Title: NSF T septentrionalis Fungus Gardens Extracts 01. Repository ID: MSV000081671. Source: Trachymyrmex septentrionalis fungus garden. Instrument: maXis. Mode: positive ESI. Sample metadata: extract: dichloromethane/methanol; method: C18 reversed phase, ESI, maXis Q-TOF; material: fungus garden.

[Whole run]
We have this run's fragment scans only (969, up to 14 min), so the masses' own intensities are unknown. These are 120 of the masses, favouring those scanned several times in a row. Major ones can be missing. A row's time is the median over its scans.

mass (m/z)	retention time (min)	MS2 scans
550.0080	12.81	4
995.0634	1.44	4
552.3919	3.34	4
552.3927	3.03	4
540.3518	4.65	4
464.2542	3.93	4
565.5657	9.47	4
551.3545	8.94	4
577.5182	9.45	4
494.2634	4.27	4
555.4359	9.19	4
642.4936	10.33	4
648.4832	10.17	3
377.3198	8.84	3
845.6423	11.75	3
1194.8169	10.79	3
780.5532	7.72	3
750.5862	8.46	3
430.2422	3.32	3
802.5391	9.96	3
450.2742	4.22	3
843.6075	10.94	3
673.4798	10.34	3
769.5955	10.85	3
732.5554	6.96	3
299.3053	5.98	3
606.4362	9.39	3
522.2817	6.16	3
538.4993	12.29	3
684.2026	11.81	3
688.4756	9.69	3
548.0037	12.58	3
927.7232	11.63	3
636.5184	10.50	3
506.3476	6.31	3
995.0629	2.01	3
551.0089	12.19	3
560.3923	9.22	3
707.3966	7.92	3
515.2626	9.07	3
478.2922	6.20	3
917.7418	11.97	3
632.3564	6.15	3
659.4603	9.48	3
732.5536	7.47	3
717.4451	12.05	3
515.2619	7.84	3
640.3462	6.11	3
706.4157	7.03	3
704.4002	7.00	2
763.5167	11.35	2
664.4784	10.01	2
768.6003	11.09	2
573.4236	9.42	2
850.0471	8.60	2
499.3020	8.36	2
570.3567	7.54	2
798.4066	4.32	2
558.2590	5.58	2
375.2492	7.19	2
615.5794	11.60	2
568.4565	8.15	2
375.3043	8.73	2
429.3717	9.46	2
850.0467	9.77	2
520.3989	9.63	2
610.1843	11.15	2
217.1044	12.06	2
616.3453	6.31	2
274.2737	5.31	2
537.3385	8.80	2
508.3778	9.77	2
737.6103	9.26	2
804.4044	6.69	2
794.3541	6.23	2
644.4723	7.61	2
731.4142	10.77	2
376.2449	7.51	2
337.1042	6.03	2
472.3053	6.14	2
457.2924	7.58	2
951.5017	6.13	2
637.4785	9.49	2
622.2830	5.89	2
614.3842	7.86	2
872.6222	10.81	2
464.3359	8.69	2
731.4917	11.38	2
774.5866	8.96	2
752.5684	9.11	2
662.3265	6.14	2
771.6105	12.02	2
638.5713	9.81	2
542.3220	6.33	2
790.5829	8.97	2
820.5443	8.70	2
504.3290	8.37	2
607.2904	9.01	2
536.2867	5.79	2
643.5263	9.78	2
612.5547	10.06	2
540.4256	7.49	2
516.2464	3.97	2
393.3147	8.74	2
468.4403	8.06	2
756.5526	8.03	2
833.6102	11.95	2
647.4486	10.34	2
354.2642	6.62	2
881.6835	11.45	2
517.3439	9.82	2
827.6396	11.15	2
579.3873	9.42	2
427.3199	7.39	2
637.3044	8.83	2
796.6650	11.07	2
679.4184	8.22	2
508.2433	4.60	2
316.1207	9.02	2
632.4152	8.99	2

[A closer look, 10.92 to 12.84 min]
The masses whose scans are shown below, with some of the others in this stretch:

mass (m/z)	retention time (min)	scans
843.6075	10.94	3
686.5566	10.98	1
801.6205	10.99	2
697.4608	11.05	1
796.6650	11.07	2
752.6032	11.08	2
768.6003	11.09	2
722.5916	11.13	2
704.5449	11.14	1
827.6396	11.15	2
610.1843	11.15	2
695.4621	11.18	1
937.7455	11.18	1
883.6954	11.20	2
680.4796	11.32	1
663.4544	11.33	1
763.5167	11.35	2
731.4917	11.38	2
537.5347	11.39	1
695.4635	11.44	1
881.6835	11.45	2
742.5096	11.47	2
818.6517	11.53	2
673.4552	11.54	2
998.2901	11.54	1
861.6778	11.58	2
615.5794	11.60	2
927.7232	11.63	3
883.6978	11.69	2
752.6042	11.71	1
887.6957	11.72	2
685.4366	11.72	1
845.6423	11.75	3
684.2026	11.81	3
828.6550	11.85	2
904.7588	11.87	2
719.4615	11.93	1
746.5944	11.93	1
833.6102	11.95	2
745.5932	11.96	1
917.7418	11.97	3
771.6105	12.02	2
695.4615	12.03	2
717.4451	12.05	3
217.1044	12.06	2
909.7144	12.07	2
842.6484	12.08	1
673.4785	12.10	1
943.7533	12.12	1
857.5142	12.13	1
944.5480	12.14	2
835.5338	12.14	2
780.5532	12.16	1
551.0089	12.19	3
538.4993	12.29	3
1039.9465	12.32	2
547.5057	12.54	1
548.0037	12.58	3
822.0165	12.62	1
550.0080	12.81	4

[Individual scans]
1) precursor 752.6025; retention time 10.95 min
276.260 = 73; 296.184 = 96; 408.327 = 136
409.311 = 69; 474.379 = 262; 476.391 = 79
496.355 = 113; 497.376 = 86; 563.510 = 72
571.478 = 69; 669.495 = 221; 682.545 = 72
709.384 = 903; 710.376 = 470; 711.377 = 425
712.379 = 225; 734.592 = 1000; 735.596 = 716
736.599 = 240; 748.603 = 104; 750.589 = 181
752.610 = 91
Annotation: Tentative composition C44H82NO8+. Much of the strong signal is not assigned to this ion.

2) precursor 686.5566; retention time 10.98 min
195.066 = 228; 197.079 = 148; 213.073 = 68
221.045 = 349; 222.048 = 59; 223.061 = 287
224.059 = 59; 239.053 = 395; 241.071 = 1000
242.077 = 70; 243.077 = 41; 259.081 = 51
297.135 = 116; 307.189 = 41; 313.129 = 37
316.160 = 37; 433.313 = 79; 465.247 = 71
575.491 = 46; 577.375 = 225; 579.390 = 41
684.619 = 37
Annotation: Tentative composition C39H76NO8+. This scan alone may not settle the call.
Annotated peaks: 195.066 C10H11O4+; 221.045 C11H9O5+; 223.061 C11H11O5+; 241.071 C11H13O6+; 259.081 C11H15O7+; 307.189 C18H27O4+

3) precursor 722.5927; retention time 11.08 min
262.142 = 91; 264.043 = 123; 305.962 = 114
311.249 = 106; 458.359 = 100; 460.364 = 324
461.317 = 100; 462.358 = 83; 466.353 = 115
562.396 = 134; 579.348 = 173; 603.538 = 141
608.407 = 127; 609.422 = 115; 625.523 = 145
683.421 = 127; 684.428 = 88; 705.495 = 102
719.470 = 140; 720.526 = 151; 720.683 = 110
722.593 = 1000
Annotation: Tentative composition C43H80NO7+. This ion alone may not settle the call.

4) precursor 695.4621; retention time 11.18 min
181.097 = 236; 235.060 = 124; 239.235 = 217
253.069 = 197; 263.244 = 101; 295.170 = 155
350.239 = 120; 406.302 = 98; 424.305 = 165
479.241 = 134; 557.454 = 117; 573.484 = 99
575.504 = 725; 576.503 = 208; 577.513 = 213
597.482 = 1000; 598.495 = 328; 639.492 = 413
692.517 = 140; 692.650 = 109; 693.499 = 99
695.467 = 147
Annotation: Likely the lipid PA 34:2 (C37H69O8P, [M+Na]+).

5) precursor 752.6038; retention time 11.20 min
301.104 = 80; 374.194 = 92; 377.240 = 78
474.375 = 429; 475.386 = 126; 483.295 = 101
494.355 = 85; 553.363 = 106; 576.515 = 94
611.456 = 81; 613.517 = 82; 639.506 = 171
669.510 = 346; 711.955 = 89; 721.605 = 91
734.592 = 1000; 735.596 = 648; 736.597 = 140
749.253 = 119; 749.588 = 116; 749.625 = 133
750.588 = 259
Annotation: A weak lead: HexCer 38:2;O3, C44H83NO9, [M+H-H2O]+.

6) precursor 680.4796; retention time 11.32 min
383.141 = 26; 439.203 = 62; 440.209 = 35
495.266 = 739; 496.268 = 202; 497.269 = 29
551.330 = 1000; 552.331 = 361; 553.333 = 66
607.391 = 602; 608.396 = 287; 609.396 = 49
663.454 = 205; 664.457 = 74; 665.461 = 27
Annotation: Likely Tris(2,4-di-tert-butylphenyl)phosphate, CC(C)(C)c1ccc(OP(=O)(Oc2ccc(C(C)(C)C)cc2C(C)(C)C)Oc2ccc(C(C)(C)C)cc2C(C)(C)C)c(C(C)(C)C)c1 (C42H63O4P, [M+NH4]+). Likely class: Organic phosphoric acids and derivatives.
Annotated peaks: 439.203 C26H32O4P+; 495.266 C30H40O4P+; 551.330 C34H48O4P+; 607.391 C38H56O4P+ (loss of C4H11N); 663.454 C42H64O4P+ (loss of NH3)
Structure candidates for C42H63O4P [M+NH4]+, most likely first: Tris(2,4-di-tert-butylphenyl)phosphate, CC(C)(C)c1ccc(OP(=O)(Oc2ccc(C(C)(C)C)cc2C(C)(C)C)Oc2ccc(C(C)(C)C)cc2C(C)(C)C)c(C(C)(C)C)c1 80%; other 20%

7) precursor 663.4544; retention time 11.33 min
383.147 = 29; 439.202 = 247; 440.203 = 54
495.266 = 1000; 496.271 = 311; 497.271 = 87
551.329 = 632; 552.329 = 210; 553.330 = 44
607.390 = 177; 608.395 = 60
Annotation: Elutes with scan 6, and together they fit one molecule, C42H63O4P, as [M+NH4]+ there and [M+H]+ here. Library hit: Tris(2,4-di-tert-butylphenyl)phosphate; C42H63O4P; [M+H]+; CC(C)(C)c1ccc(OP(=O)(Oc2ccc(C(C)(C)C)cc2C(C)(C)C)Oc2ccc(C(C)(C)C)cc2C(C)(C)C)c(C(C)(C)C)c1. (Organic phosphoric acids and derivatives).
Annotated peaks: 439.202 C26H32O4P+; 495.266 C30H40O4P+; 551.329 C34H48O4P+; 607.390 C38H56O4P+ (loss of C4H8)

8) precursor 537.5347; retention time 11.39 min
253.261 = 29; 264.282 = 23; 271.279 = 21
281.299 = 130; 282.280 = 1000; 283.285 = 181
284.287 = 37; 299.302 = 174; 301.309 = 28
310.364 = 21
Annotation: C34H69N2O2+; most likely C34H68N2O2 as [M+H]+. No structure assigned. This scan alone may not settle the call.
Annotated peaks: 282.280 C18H36NO+
Structure candidates for C34H68N2O2 [M+H]+, most likely first: N-[2-(hexadecanoylamino)ethyl]hexadecanamide, CCCCCCCCCCCCCCCC(=O)NCCNC(=O)CCCCCCCCCCCCCCC 45%; other 55%

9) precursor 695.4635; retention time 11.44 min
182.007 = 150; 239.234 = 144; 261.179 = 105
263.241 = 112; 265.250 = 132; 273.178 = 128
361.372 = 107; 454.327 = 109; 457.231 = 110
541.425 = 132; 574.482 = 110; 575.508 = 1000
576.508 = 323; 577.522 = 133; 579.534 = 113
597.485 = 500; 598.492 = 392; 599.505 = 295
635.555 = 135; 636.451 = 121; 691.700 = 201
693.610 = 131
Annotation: Tentative composition C39H68O8P+.

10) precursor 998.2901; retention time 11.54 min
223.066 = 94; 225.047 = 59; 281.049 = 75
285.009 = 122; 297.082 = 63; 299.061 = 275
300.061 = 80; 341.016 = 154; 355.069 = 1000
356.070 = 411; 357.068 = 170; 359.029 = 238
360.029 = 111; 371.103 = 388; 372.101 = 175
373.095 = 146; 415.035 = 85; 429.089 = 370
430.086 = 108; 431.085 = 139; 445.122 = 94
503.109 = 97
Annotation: Reads as siloxane background ion.

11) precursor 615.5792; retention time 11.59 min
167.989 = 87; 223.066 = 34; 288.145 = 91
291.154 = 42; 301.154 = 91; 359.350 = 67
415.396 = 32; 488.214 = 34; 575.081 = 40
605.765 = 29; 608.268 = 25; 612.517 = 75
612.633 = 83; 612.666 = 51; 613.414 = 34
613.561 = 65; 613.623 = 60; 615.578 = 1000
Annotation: The ion is C38H76N2NaO2+. This ion alone may not settle the call.

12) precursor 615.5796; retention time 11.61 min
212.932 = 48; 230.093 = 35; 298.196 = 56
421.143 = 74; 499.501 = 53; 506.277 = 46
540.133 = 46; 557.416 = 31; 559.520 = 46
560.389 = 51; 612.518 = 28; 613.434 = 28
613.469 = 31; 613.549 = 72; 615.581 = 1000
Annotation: The ion is C38H76N2NaO2+. This ion alone may not settle the call.

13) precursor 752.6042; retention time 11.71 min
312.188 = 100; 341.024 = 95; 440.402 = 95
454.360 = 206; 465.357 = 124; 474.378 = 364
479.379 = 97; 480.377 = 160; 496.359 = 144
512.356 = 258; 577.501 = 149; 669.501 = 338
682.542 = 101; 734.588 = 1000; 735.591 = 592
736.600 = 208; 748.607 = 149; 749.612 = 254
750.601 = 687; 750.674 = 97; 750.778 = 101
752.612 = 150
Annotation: Tentative composition C44H82NO8+.

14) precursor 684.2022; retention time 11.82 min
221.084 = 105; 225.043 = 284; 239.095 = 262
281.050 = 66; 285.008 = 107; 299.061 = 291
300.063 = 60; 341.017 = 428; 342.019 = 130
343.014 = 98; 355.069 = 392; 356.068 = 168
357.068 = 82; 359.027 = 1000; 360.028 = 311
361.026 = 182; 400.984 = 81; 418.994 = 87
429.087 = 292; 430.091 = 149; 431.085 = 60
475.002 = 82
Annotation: Reads as siloxane background ion.

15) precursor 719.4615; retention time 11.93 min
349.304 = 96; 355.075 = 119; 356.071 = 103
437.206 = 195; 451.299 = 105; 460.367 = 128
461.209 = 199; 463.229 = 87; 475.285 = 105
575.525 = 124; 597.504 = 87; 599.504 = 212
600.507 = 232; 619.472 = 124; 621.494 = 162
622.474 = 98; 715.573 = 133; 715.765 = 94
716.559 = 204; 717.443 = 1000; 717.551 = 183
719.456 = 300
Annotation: Tentative composition C39H69NaO8P+.

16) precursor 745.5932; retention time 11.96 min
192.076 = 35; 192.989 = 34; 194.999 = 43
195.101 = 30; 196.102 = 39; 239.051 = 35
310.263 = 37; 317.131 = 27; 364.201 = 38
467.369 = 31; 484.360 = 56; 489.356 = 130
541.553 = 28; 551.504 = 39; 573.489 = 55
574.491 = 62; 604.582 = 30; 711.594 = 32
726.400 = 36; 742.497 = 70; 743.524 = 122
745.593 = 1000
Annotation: Tentative composition C44H82NaO7+. This ion alone may not settle the call.

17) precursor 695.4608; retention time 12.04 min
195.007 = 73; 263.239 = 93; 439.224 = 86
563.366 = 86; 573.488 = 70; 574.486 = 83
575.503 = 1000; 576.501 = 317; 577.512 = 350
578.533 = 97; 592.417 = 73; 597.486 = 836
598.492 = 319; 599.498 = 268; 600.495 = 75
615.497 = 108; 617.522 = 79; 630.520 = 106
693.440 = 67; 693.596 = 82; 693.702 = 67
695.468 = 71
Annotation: C37H69NaO8P+; most likely C37H69O8P as [M+Na]+. No structure assigned. Likely class: Glycerophospholipids.
Annotated peaks: 439.224 C21H37NaO6P+; 563.366 C27H57NaO8P+; 575.503 C35H68NaO4+; 597.486 C37H66NaO4+ (loss of H3PO4); 599.498 C37H68NaO4+ (loss of HO4P); 615.497 C37H68NaO5+ (loss of HPO3); 695.468 C37H69NaO8P+ precursor

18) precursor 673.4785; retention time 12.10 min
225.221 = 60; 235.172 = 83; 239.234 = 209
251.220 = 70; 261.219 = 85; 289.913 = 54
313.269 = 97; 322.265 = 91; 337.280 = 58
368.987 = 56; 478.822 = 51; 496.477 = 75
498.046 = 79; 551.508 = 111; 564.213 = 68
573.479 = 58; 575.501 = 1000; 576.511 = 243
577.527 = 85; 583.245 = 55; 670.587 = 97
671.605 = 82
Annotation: C37H70O8P+; most likely C37H69O8P as [M+H]+. No structure assigned. Likely class: Glycerophospholipids.
Annotated peaks: 225.221 C15H29O+; 575.501 C37H67O4+ (loss of H3PO4); 576.511 C37H68O4+•

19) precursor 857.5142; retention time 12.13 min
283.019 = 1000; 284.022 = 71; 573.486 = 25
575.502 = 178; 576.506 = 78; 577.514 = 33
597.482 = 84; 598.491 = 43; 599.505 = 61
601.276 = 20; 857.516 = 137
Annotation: C43H79NaO13P+; most likely C43H79O13P as [M+Na]+. No structure assigned. Likely class: Glycerophospholipids.
Annotated peaks: 283.019 C6H13NaO9P+; 599.505 C39H67O4+; 857.516 C43H79NaO13P+ precursor

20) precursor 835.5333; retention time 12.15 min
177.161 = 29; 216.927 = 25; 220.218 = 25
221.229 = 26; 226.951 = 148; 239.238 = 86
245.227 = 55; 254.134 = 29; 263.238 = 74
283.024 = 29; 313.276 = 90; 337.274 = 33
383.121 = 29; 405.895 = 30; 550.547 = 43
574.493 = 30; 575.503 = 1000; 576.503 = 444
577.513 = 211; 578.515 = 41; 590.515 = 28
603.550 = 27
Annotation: C43H80O13P+; most likely C43H79O13P as [M+H]+. No structure assigned. Likely class: Glycerophospholipids.
Annotated peaks: 239.238 C16H31O+; 263.238 C18H31O+; 575.503 C37H67O4+

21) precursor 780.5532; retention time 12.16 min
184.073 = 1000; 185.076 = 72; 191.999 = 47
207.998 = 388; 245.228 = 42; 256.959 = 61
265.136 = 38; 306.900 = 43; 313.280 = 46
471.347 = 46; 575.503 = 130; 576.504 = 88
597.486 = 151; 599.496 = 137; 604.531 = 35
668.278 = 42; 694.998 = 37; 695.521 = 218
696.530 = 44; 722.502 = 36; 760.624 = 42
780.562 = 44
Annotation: Lipid: PC 36:5 (C44H78NO8P, [M+H]+).
Annotated peaks: 184.073 C5H15NO4P+; 471.347 C30H47O4+; 575.503 C37H67O4+; 696.530 C40H75NO6P+ (loss of C4H4O2); 780.562 C44H79NO8P+ precursor

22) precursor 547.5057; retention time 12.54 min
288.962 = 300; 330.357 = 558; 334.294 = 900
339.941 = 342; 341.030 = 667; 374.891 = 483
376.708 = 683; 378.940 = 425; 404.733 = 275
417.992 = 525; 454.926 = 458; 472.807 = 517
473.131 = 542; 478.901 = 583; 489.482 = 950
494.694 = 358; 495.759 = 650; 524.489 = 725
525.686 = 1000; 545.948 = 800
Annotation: Reads as inorganic or metal-containing ion.

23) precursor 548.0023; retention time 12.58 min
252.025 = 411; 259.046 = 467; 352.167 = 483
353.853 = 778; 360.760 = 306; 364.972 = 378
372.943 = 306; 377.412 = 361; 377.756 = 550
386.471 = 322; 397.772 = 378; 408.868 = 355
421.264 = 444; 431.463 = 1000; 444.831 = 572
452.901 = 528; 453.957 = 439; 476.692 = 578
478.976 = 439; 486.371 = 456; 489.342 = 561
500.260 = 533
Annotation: Reads as inorganic or metal-containing ion.

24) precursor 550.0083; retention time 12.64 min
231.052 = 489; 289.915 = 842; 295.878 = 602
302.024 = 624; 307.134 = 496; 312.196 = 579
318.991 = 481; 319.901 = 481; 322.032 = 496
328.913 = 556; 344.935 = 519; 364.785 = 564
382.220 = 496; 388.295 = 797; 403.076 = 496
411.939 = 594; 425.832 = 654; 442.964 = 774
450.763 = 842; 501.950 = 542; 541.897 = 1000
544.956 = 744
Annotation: Reads as inorganic or metal-containing ion.

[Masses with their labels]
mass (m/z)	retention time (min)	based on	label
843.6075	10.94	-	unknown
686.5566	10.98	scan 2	tentatively C39H76NO8+
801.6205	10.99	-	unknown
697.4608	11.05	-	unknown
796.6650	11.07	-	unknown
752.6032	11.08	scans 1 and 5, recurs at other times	tentatively HexCer 38:2;O3, C44H83NO9 [M+H-H2O]+ (perhaps background, or a peak's tail)
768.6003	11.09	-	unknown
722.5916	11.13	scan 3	tentatively C43H80NO7+
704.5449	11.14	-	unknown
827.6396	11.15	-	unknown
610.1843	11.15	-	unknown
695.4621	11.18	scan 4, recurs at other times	likely PA 34:2, C37H69O8P [M+Na]+ (perhaps background, or a peak's tail)
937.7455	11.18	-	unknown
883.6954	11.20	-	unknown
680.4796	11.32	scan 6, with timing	probably [M+NH4]+ of the molecule that gives 663.4544 (putatively Tris(2,4-di-tert-butylphenyl)phosphate), usually a lab contaminant
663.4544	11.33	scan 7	putatively Tris(2,4-di-tert-butylphenyl)phosphate, C42H63O4P [M+H]+, usually a lab contaminant
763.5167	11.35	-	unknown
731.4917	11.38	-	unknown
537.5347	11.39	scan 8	probably C34H68N2O2 [M+H]+
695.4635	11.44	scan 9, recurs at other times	tentatively C39H68O8P+ (perhaps background, or a peak's tail)
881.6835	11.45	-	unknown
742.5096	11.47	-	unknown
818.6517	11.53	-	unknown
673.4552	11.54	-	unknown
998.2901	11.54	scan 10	probably a siloxane background ion
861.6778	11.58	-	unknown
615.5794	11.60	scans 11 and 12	probably C38H76N2NaO2+
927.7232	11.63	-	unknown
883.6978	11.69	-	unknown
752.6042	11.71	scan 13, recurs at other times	tentatively C44H82NO8+ (perhaps background, or a peak's tail)
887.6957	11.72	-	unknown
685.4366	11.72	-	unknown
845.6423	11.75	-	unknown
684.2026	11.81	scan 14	probably a siloxane background ion
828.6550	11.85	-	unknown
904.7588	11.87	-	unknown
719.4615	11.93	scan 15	tentatively C39H69NaO8P+
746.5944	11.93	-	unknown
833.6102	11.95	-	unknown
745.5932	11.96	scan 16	tentatively C44H82NaO7+
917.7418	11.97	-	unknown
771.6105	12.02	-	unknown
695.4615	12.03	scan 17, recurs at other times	probably C37H69O8P [M+Na]+ (perhaps background, or a peak's tail)
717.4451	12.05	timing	probably [M+2Na-H]+ of the molecule that gives 673.4785 (C37H69O8P)
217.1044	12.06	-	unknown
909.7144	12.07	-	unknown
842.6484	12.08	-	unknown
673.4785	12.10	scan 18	probably C37H69O8P [M+H]+
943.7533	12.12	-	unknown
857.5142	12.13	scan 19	probably C43H79O13P [M+Na]+
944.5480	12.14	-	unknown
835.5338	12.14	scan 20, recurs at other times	probably C43H79O13P [M+H]+ (perhaps background, or a peak's tail)
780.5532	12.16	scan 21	PC 36:5, C44H78NO8P [M+H]+
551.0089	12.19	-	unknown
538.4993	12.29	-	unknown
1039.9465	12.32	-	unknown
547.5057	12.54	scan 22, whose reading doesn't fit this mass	unknown
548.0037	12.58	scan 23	probably an inorganic or metal-containing ion
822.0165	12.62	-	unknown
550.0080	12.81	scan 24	probably an inorganic or metal-containing ion

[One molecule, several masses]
- At 11.33 min, 2 masses probably come from one molecule, putatively Tris(2,4-di-tert-butylphenyl)phosphate (C42H63O4P), usually a lab contaminant: 663.4544 [M+H]+ and 680.4796 [M+NH4]+.
- At 12.10 min, 2 masses probably come from one molecule, C37H69O8P: 673.4785 [M+H]+ and 717.4451 [M+2Na-H]+.